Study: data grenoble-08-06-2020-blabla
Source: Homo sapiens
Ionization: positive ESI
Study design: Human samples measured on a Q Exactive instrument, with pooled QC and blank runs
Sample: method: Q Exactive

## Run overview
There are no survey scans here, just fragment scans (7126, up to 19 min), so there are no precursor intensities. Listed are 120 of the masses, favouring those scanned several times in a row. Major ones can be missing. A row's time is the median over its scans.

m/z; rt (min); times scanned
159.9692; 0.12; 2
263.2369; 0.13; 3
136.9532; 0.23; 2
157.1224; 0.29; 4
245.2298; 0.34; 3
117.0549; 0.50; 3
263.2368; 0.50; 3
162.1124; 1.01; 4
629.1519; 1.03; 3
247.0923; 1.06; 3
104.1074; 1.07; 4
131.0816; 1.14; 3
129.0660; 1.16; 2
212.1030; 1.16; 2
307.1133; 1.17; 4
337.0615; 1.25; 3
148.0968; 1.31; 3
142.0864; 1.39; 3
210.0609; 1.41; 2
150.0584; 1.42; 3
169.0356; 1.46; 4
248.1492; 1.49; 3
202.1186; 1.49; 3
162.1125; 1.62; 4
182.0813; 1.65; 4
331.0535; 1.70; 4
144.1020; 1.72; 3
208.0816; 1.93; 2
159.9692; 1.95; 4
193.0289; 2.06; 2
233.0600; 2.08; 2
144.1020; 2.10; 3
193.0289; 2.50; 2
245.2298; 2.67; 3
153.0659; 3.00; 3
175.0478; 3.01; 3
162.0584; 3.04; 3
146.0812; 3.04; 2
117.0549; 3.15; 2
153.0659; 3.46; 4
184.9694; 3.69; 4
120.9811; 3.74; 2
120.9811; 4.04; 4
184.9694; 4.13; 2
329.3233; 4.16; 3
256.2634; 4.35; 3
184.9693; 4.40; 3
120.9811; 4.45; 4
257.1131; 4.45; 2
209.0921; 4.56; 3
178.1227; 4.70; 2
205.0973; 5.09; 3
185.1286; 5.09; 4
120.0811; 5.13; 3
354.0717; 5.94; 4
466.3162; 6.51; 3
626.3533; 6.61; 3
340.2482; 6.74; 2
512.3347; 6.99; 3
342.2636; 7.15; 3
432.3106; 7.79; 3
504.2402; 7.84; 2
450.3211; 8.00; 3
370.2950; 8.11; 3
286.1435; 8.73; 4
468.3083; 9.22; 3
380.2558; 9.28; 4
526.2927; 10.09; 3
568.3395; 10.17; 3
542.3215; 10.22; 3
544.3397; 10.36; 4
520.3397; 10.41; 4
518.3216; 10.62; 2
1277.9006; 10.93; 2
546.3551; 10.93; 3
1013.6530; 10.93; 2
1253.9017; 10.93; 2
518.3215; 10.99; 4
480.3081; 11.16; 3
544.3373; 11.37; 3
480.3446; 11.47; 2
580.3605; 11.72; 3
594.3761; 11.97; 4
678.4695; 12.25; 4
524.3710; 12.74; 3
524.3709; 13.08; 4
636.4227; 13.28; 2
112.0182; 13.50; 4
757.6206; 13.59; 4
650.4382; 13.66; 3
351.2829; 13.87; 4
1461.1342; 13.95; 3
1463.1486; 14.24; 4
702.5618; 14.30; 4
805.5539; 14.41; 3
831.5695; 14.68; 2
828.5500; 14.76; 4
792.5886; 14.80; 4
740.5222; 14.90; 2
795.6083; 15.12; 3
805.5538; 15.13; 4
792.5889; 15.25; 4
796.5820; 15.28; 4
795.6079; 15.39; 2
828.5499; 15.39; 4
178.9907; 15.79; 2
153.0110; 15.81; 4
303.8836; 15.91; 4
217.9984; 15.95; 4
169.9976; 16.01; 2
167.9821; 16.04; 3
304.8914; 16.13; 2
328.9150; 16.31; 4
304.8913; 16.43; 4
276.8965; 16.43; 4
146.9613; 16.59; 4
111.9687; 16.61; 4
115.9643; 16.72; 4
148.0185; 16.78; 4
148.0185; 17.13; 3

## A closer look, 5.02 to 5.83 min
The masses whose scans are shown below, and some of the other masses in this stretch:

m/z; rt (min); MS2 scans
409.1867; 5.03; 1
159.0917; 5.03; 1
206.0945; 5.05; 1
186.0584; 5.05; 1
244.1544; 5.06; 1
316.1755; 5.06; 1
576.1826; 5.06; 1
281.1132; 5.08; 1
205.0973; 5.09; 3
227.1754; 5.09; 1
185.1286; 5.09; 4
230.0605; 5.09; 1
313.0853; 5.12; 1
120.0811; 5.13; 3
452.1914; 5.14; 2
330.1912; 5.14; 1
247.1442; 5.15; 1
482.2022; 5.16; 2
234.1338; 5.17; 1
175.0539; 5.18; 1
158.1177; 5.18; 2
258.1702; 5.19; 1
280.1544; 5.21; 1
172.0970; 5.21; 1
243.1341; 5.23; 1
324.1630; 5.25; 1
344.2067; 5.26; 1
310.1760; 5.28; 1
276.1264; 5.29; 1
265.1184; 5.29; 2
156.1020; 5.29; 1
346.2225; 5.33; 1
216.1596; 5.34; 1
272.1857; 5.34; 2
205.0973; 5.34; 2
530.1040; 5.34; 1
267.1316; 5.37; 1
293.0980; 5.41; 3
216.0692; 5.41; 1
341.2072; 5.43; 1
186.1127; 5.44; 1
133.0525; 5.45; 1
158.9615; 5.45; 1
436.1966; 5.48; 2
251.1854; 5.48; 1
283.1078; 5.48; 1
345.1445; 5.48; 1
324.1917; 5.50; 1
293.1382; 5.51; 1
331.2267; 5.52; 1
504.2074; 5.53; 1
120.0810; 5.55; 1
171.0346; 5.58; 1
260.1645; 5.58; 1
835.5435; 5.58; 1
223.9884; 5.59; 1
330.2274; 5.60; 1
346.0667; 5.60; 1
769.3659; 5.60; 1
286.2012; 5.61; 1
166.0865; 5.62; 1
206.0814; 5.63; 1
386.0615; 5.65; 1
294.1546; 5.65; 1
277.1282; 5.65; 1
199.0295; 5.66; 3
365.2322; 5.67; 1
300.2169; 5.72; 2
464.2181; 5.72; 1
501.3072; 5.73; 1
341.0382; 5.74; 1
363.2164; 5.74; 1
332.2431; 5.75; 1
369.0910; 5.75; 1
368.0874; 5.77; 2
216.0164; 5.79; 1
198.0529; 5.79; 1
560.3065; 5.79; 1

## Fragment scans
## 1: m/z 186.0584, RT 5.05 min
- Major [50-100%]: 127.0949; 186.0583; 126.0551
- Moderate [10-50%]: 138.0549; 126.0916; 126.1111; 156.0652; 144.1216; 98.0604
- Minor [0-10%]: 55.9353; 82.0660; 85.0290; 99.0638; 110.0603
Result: Precursor loses CH4S to 138.0549. Low-mass fragments fit 138.0549 C7H8NO2+, 126.0916 C7H12NO+, 126.0551 C6H8NO2+, 110.0603 C6H8NO+, 98.0604 C5H8NO+, 85.0290 C4H5O2+.

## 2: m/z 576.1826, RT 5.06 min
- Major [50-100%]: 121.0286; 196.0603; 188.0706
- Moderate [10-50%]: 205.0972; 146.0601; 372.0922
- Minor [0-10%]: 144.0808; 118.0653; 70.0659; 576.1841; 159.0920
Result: Low-mass fragments fit 146.0601 C9H8NO+, 144.0808 C10H10N+, 118.0653 C8H8N+, 70.0659 C4H8N+.

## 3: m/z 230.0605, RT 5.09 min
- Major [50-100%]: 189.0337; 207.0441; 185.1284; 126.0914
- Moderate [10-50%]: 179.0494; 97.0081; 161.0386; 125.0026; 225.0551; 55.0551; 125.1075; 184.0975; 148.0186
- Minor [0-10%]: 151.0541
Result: Low-mass fragments fit 126.0914 C7H12NO+.

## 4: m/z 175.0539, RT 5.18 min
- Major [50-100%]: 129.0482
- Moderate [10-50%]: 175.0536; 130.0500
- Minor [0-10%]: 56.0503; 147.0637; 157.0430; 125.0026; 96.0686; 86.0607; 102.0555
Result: Ion formula probably C6H11N2O2S+. Class: Carboxylic acids and derivatives.
Structure candidates for C6H10N2O2S [M+H]+, most likely first:
2-(3-methyl-2-sulfanylideneimidazolidin-1-yl)acetic acid, CN1CCN(CC(=O)O)C1=S, p=0.27
something else, p=0.73
Annotated peaks:
175.0536 C6H11N2O2S+ precursor
157.0430 C6H9N2OS+ (H2O lost)
129.0482 C5H9N2S+ (CH2O2 lost)
56.0503 C3H6N+

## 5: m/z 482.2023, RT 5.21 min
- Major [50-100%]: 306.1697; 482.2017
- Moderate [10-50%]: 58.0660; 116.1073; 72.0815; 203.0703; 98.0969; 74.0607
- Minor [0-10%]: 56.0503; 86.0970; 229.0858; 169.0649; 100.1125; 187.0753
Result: Low-mass fragments fit 116.1073 C6H14NO+, 98.0969 C6H12N+, 86.0970 C5H12N+, 74.0607 C3H8NO+, 72.0815 C4H10N+.

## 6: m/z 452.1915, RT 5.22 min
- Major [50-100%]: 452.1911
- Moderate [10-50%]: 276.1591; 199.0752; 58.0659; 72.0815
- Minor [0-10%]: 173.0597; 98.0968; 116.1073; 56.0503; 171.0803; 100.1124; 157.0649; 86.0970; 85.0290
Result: Composition C22H30NO9+; not identified further.
Annotated peaks:
452.1911 C22H30NO9+ precursor
199.0752 C13H11O2+
173.0597 C11H9O2+
171.0803 C12H11O+
157.0649 C11H9O+
116.1073 C6H14NO+
100.1124 C6H14N+
98.0968 C6H12N+
86.0970 C5H12N+
85.0290 C4H5O2+
72.0815 C4H10N+
58.0659 C3H8N+
56.0503 C3H6N+

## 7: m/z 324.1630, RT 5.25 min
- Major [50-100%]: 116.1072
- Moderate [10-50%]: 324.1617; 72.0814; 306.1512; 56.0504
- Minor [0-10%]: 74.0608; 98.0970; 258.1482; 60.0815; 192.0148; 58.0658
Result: Tentative formulas, best first: C17H26NO3S+, score 0.84. Top candidate: [M+H]+ of C17H25NO3S. Under C17H26NO3S+: assigned ions: 116.1072 C6H14NO+, 98.0970 C6H12N+, 74.0608 C3H8NO+, 72.0814 C4H10N+, 60.0815 C3H10N+, 56.0504 C3H6N+.

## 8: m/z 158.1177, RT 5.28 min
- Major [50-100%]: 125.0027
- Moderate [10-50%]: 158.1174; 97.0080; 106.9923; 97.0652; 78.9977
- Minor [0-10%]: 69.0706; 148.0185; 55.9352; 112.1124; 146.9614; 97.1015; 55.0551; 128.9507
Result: Composition C8H16NO2+; not identified further. This scan alone may not settle the call. Some main peaks are unassigned, so the spectrum may be mixed.

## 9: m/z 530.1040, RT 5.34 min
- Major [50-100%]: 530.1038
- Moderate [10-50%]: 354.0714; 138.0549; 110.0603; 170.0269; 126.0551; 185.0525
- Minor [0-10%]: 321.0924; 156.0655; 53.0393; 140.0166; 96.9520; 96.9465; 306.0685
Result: Low-mass fragments fit 156.0655 C7H10NO3+, 126.0551 C6H8NO2+, 110.0603 C6H8NO+.

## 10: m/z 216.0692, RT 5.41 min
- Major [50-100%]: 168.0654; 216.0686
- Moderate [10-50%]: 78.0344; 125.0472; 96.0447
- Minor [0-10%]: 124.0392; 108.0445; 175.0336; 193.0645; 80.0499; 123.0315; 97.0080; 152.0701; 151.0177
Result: Ion formula probably C9H14NO3S+. This ion alone may not settle the call.
Annotated peaks:
216.0686 C9H14NO3S+ precursor
168.0654 C8H10NO3+ (CH4S lost)
152.0701 C8H10NO2+ (CH4OS lost)
125.0472 C6H7NO2+•
124.0392 C6H6NO2+ (C3H8OS lost)
108.0445 C6H6NO+
96.0447 C5H6NO+
80.0499 C5H6N+
78.0344 C5H4N+

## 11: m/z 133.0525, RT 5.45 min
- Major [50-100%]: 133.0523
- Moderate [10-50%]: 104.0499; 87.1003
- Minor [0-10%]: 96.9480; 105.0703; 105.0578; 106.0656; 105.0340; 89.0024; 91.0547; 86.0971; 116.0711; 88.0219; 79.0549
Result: Precursor loses CO to 105.0578. Low-mass fragments fit 104.0499 C7H6N+, 91.0547 C7H7+, 79.0549 C6H7+.

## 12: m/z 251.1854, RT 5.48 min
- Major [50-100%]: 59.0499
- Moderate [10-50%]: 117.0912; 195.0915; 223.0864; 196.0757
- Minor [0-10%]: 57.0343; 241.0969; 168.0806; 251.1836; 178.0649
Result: Ion C12H27O5+, likely [M+H]+ of C12H26O5; structure open. Class: Organooxygen compounds. This scan alone may not settle the call.
Structure candidates for C12H26O5 [M+H]+, most likely first:
Tetrapropylene glycol, CC(O)COC(C)COC(C)COC(C)CO, p=0.48
CC(O)COCC(C)OC(C)COCC(C)O, p=0.06
1-[2-[2-(2-hydroxypropoxy)propoxy]propoxy]propan-2-ol, CC(O)COCC(C)OCC(C)OCC(C)O, p=0.05
3-[3-[3-(3-hydroxypropoxy)propoxy]propoxy]propan-1-ol, OCCCOCCCOCCCOCCCO, p=0.03
something else, p=0.38
Annotated peaks:
251.1836 C12H27O5+ precursor
117.0912 C6H13O2+
59.0499 C3H7O+
57.0343 C3H5O+

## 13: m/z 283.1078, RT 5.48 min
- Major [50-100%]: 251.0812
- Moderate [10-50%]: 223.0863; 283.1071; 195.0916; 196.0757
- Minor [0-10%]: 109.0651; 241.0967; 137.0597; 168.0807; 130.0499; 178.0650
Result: Ion C16H15N2O3+, likely [M+H]+ of C16H14N2O3; structure open.

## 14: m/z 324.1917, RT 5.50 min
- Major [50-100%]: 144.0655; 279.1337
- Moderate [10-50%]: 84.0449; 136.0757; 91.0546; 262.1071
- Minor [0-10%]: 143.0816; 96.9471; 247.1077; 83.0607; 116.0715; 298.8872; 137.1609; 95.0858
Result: Low-mass fragments fit 144.0655 C6H10NO3+, 143.0816 C6H11N2O2+, 136.0757 C8H10NO+, 91.0546 C7H7+, 84.0449 C4H6NO+, 83.0607 C4H7N2+.

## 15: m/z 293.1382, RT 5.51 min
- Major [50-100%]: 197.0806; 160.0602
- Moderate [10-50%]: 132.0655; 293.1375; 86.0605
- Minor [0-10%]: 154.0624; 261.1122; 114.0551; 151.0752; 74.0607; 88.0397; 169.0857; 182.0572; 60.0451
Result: Ion formula probably C16H21O5+. This ion alone may not settle the call.

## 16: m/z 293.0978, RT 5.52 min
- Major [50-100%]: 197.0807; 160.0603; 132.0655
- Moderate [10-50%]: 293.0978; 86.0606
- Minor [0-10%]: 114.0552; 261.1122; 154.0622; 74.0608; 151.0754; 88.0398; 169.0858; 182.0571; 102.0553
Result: [M+H]+ of C10H16N2O8, probably EDTA, O=C(O)CN(CCN(CC(=O)O)CC(=O)O)CC(=O)O. Class: Carboxylic acids and derivatives.
Structure candidates for C10H16N2O8 [M+H]+, most likely first:
EDTA, O=C(O)CN(CCN(CC(=O)O)CC(=O)O)CC(=O)O, p=0.87
something else, p=0.13
Annotated peaks:
293.0978 C10H17N2O8+ precursor
169.0858 C9H13O3+
160.0603 C6H10NO4+ (piece *CCN(CC(=O)O)CC(=O)O)
151.0754 C9H11O2+
132.0655 C5H10NO3+
114.0552 C5H8NO2+
88.0398 C3H6NO2+
86.0606 C4H8NO+
74.0608 C3H8NO+

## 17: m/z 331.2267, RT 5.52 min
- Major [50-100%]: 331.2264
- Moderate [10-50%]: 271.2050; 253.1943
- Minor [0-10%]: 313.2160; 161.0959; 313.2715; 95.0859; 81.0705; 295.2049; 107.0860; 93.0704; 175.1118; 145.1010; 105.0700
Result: Composition C21H31O3+; not identified further.
Structure candidates for C21H30O3 [M+H]+, most likely first:
CC(=O)OC1CCC2(C)C(CCC3C4=CCC(=O)C4(C)CCC32)C1, p=0.10
CC(=O)OC1CCC2(C)C(CCC3C4=CC(=O)CC4(C)CCC32)C1, p=0.07
CC(=O)OC1CCC2(C)C(CCC3C4CCC(=O)C(C)=C4CC32)C1, p=0.05
CC(=O)OC1CCC2(C)C3=CC(=O)C4(C)CCCC4C3CCC2C1, p=0.04
something else, p=0.74
Annotated peaks:
331.2264 C21H31O3+ precursor
175.1118 C12H15O+
161.0959 C11H13O+
145.1010 C11H13+
107.0860 C8H11+
105.0700 C8H9+
95.0859 C7H11+
93.0704 C7H9+
81.0705 C6H9+

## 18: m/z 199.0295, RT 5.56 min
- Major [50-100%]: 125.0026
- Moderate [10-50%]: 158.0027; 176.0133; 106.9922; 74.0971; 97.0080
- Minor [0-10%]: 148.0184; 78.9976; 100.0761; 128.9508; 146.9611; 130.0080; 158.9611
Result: Unknown.

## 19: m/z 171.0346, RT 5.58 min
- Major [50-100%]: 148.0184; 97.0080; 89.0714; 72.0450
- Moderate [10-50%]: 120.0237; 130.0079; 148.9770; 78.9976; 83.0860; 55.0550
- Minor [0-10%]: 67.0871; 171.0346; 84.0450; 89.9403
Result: Low-mass fragments fit 84.0450 C4H6NO+.

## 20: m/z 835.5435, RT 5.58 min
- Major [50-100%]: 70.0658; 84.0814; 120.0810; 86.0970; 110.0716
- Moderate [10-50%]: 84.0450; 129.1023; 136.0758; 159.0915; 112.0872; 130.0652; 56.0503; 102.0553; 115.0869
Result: Low-mass fragments fit 136.0758 C8H10NO+, 130.0652 C9H8N+, 129.1023 C6H13N2O+, 120.0810 C8H10N+, 115.0869 C5H11N2O+, 112.0872 C5H10N3+, 110.0716 C5H8N3+, 102.0553 C4H8NO2+, 86.0970 C5H12N+, 84.0814 C5H10N+, 84.0450 C4H6NO+, 70.0658 C4H8N+.

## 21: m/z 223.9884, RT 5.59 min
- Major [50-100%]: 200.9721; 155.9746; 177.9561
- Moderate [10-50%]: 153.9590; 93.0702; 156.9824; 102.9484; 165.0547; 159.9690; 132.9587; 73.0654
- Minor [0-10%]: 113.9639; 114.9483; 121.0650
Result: Likely inorganic or metal-containing ion.

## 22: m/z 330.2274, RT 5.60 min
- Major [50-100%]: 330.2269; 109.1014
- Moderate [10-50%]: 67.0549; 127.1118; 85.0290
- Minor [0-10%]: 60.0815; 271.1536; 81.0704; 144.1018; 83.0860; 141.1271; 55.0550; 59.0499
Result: Ion C17H32NO5+, likely [M+H]+ of C17H31NO5; structure open.
Annotated peaks:
330.2269 C17H32NO5+ precursor
144.1018 C7H14NO2+
141.1271 C9H17O+
127.1118 C8H15O+
109.1014 C8H13+
85.0290 C4H5O2+
83.0860 C6H11+
81.0704 C6H9+
67.0549 C5H7+
60.0815 C3H10N+

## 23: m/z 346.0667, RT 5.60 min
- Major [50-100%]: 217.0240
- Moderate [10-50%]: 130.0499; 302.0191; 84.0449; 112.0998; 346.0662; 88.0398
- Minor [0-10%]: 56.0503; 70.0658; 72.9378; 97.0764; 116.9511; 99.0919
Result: Precursor loses C5H7NO3 to 217.0240. Low-mass fragments fit 130.0499 C5H8NO3+, 88.0398 C3H6NO2+, 84.0449 C4H6NO+, 70.0658 C4H8N+.

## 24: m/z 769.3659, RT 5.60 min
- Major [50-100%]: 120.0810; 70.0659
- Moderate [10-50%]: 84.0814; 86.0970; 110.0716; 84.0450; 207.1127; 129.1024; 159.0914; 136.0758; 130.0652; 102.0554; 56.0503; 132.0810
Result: Low-mass fragments fit 136.0758 C8H10NO+, 132.0810 C9H10N+, 130.0652 C9H8N+, 129.1024 C6H13N2O+, 120.0810 C8H10N+, 110.0716 C5H8N3+, 102.0554 C4H8NO2+, 86.0970 C5H12N+, 84.0814 C5H10N+, 84.0450 C4H6NO+, 70.0659 C4H8N+.

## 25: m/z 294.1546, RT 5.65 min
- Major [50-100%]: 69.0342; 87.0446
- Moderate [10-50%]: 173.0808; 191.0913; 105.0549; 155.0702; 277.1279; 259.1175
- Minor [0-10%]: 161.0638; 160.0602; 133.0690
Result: [M+NH4]+ of C12H20O7, probably 3R-[3R-(3R-Hydroxybutyryloxy)-butyryloxy)buteric acid, CC(O)CC(=O)OC(C)CC(=O)OC(C)CC(=O)O.
Structure candidates for C12H20O7 [M+NH4]+, most likely first:
3R-[3R-(3R-Hydroxybutyryloxy)-butyryloxy)buteric acid, CC(O)CC(=O)OC(C)CC(=O)OC(C)CC(=O)O, p=0.71
2-[3-(4-hydroxybutanoyloxy)butanoyloxy]butanoic acid, CCC(OC(=O)CC(C)OC(=O)CCCO)C(=O)O, p=0.04
something else, p=0.25
Annotated peaks:
259.1175 C12H19O6+ (H2O + NH3 lost)
191.0913 C8H15O5+
173.0808 C8H13O4+
155.0702 C8H11O3+
105.0549 C4H9O3+
87.0446 C4H7O2+
69.0342 C4H5O+

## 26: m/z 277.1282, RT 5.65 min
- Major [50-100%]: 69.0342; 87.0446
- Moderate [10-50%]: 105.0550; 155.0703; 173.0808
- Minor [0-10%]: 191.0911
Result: Appears at about the same time as scan 25, and the two masses fit one molecule, C12H20O7, as [M+NH4]+ there and [M+H]+ here. [M+H]+ of C12H20O7, probably 3R-[3R-(3R-Hydroxybutyryloxy)-butyryloxy)buteric acid, CC(O)CC(=O)OC(C)CC(=O)OC(C)CC(=O)O.
Structure candidates for C12H20O7 [M+H]+, most likely first:
3R-[3R-(3R-Hydroxybutyryloxy)-butyryloxy)buteric acid, CC(O)CC(=O)OC(C)CC(=O)OC(C)CC(=O)O, p=0.76
something else, p=0.24
Annotated peaks:
191.0911 C8H15O5+ (C4H6O2 lost)
173.0808 C8H13O4+
155.0703 C8H11O3+
105.0550 C4H9O3+
87.0446 C4H7O2+
69.0342 C4H5O+

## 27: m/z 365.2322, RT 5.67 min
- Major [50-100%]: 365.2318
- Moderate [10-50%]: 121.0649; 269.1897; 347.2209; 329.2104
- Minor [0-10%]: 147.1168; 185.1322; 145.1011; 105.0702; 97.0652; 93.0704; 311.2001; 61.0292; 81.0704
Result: [M+H]+ of C21H32O5; best candidate, uncertain: 20alpha-Dihydrocortisol, CC12CCC(=O)C=C1CCC1C2C(O)CC2(C)C1CCC2(O)C(O)CO. Class: Steroids and steroid derivatives.
Structure candidates for C21H32O5 [M+H]+, most likely first:
20alpha-Dihydrocortisol, CC12CCC(=O)C=C1CCC1C2C(O)CC2(C)C1CCC2(O)C(O)CO, p=0.60
CC12C(=CC(=O)CC1O)CCC1C2CCC2(C)C1CCC2(O)C(O)CO, p=0.08
something else, p=0.32
Annotated peaks:
365.2318 C21H33O5+ precursor
185.1322 C14H17+
147.1168 C11H15+
145.1011 C11H13+
121.0649 C8H9O+
105.0702 C8H9+
97.0652 C6H9O+
93.0704 C7H9+
81.0704 C6H9+
61.0292 C2H5O2+

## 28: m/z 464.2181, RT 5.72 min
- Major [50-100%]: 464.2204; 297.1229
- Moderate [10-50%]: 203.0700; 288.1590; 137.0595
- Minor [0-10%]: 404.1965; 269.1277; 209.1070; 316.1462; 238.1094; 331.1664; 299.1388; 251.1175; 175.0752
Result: Ion C26H30N3O5+, likely [M+H]+ of C26H29N3O5; structure open.

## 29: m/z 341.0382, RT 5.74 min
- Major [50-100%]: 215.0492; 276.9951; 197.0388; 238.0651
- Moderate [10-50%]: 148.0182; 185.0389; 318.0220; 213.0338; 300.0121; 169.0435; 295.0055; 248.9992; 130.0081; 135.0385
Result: Unknown.

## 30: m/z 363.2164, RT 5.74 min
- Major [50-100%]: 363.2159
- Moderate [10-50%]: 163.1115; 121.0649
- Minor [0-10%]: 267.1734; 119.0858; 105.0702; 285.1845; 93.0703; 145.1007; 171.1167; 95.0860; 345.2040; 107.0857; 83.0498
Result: Ion C21H31O5+, likely [M+H]+ of C21H30O5; structure open.
Structure candidates for C21H30O5 [M+H]+, most likely first:
CC12CCC(=O)C=C1CCC1C2C(=O)CC2(C)C1CCC2(O)C(O)CO, p=0.16
CC(=O)C1C(O)C(O)C2C3CCC4=CC(=O)CCC4(C)C3C(O)CC12C, p=0.03
CC12CCC(=O)C=C1CCC1C2C(=O)CC2(C)C(C(O)CO)CCC12O, p=0.03
something else, p=0.78
Annotated peaks:
363.2159 C21H31O5+ precursor
171.1167 C13H15+
163.1115 C11H15O+
145.1007 C11H13+
121.0649 C8H9O+
119.0858 C9H11+
107.0857 C8H11+
105.0702 C8H9+
95.0860 C7H11+
93.0703 C7H9+
83.0498 C5H7O+

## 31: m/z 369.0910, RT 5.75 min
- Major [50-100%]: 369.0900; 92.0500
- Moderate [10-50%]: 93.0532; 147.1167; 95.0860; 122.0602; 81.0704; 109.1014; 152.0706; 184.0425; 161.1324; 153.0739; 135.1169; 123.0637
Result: Low-mass fragments fit 135.1169 C10H15+, 122.0602 C7H8NO+, 109.1014 C8H13+, 95.0860 C7H11+, 92.0500 C6H6N+, 81.0704 C6H9+.

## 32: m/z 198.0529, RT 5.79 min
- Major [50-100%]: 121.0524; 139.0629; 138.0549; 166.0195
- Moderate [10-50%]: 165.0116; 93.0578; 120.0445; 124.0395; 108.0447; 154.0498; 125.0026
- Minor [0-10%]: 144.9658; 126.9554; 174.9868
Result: Ion formula probably C10H9NNaO2+. This ion alone may not settle the call.
Annotated peaks:
138.0549 C7H8NO2+ (C3HNa lost)
124.0395 C6H6NO2+ (C4H3Na lost)
121.0524 C7H7NO+•
120.0445 C7H6NO+ (C3H3NaO lost)
108.0447 C6H6NO+ (C4H3NaO lost)
93.0578 C6H7N+•

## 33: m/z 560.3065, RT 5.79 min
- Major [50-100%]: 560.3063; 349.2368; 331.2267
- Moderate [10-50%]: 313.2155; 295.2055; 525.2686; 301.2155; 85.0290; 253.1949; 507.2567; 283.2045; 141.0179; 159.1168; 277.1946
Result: Ion C27H46NO11+, likely [M+NH4]+ of C27H42O11; structure open.

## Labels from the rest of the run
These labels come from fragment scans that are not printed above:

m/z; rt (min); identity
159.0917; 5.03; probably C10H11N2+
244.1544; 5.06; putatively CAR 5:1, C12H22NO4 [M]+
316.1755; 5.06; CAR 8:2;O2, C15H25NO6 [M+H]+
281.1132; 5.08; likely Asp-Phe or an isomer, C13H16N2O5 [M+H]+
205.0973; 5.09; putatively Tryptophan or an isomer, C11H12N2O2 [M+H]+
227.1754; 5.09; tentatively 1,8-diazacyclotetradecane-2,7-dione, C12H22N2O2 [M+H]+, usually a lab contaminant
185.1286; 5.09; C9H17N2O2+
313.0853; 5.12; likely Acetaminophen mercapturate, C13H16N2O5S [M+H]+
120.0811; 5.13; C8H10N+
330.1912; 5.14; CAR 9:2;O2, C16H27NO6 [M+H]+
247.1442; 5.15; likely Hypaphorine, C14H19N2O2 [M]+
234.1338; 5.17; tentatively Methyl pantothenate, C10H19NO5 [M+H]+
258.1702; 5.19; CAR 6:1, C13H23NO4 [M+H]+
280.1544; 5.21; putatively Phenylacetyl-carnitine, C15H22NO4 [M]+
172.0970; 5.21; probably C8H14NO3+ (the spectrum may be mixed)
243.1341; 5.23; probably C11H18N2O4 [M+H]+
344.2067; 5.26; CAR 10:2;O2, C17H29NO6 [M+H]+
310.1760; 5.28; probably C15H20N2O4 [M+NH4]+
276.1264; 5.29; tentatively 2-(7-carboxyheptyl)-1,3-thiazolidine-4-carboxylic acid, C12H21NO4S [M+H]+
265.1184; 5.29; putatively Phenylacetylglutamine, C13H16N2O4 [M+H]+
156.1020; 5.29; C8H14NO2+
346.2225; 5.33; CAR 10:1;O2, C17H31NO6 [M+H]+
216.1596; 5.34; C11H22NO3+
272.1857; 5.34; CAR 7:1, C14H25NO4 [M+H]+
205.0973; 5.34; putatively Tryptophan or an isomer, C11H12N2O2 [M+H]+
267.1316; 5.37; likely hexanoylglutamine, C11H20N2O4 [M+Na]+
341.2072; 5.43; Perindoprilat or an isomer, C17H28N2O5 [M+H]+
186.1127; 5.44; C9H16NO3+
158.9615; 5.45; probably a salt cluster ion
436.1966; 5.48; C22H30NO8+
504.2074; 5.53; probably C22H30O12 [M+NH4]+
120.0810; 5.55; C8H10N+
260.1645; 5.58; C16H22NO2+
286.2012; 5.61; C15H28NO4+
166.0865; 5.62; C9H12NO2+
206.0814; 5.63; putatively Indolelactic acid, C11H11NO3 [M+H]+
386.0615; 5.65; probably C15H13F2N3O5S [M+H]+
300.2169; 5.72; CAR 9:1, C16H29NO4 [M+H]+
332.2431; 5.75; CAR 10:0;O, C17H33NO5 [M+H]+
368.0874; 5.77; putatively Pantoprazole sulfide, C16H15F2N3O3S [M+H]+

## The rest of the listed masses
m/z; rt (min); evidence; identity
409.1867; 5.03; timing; probably [2M+H]+ of the molecule that gives 205.0973 (putatively Tryptophan or an isomer)
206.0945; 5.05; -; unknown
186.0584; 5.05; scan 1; unknown
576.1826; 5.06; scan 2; unknown
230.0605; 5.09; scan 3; unknown
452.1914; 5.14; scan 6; C22H30NO9+
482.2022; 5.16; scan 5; unknown
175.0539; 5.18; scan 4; tentatively C6H11N2O2S+
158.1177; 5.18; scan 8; probably C8H16NO2+ (the spectrum may be mixed)
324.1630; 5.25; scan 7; unknown
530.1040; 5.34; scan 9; unknown
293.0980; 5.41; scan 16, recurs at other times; likely EDTA, C10H16N2O8 [M+H]+, usually a lab contaminant (perhaps background, or a peak's tail)
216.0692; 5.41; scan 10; tentatively C9H14NO3S+
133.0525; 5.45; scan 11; unknown
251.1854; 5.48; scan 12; probably C12H26O5 [M+H]+
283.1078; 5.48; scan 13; probably C16H14N2O3 [M+H]+
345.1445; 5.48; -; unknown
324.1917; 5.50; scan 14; unknown
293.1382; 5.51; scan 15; tentatively C16H21O5+
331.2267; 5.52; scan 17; C21H31O3+
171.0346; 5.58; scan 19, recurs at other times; unknown (perhaps background, or a peak's tail)
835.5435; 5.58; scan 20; unknown
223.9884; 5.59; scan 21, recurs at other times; probably an inorganic or metal-containing ion (perhaps background, or a peak's tail)
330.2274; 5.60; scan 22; probably C17H31NO5 [M+H]+
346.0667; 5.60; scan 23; unknown
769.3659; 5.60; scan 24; unknown
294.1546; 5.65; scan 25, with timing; probably [M+NH4]+ of the molecule that gives 277.1282 (C12H20O7)
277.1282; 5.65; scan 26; likely 3R-[3R-(3R-Hydroxybutyryloxy)-butyryloxy)buteric acid, C12H20O7 [M+H]+
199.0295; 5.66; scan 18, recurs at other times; unknown (perhaps background, or a peak's tail)
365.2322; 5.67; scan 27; tentatively 20alpha-Dihydrocortisol, C21H32O5 [M+H]+
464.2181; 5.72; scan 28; probably C26H29N3O5 [M+H]+
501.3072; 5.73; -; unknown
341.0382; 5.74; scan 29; unknown
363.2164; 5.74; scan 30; probably C21H30O5 [M+H]+
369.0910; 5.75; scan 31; unknown
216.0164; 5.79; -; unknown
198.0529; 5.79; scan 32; tentatively C10H9NNaO2+
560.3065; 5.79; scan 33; probably C27H42O11 [M+NH4]+

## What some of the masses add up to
- At 5.09 min, 2 masses probably come from one molecule, putatively Tryptophan or an isomer (C11H12N2O2): 205.0973 [M+H]+ and 409.1867 [2M+H]+.
- At 5.65 min, 2 masses probably come from one molecule, likely 3R-[3R-(3R-Hydroxybutyryloxy)-butyryloxy)buteric acid (C12H20O7): 277.1282 [M+H]+ and 294.1546 [M+NH4]+.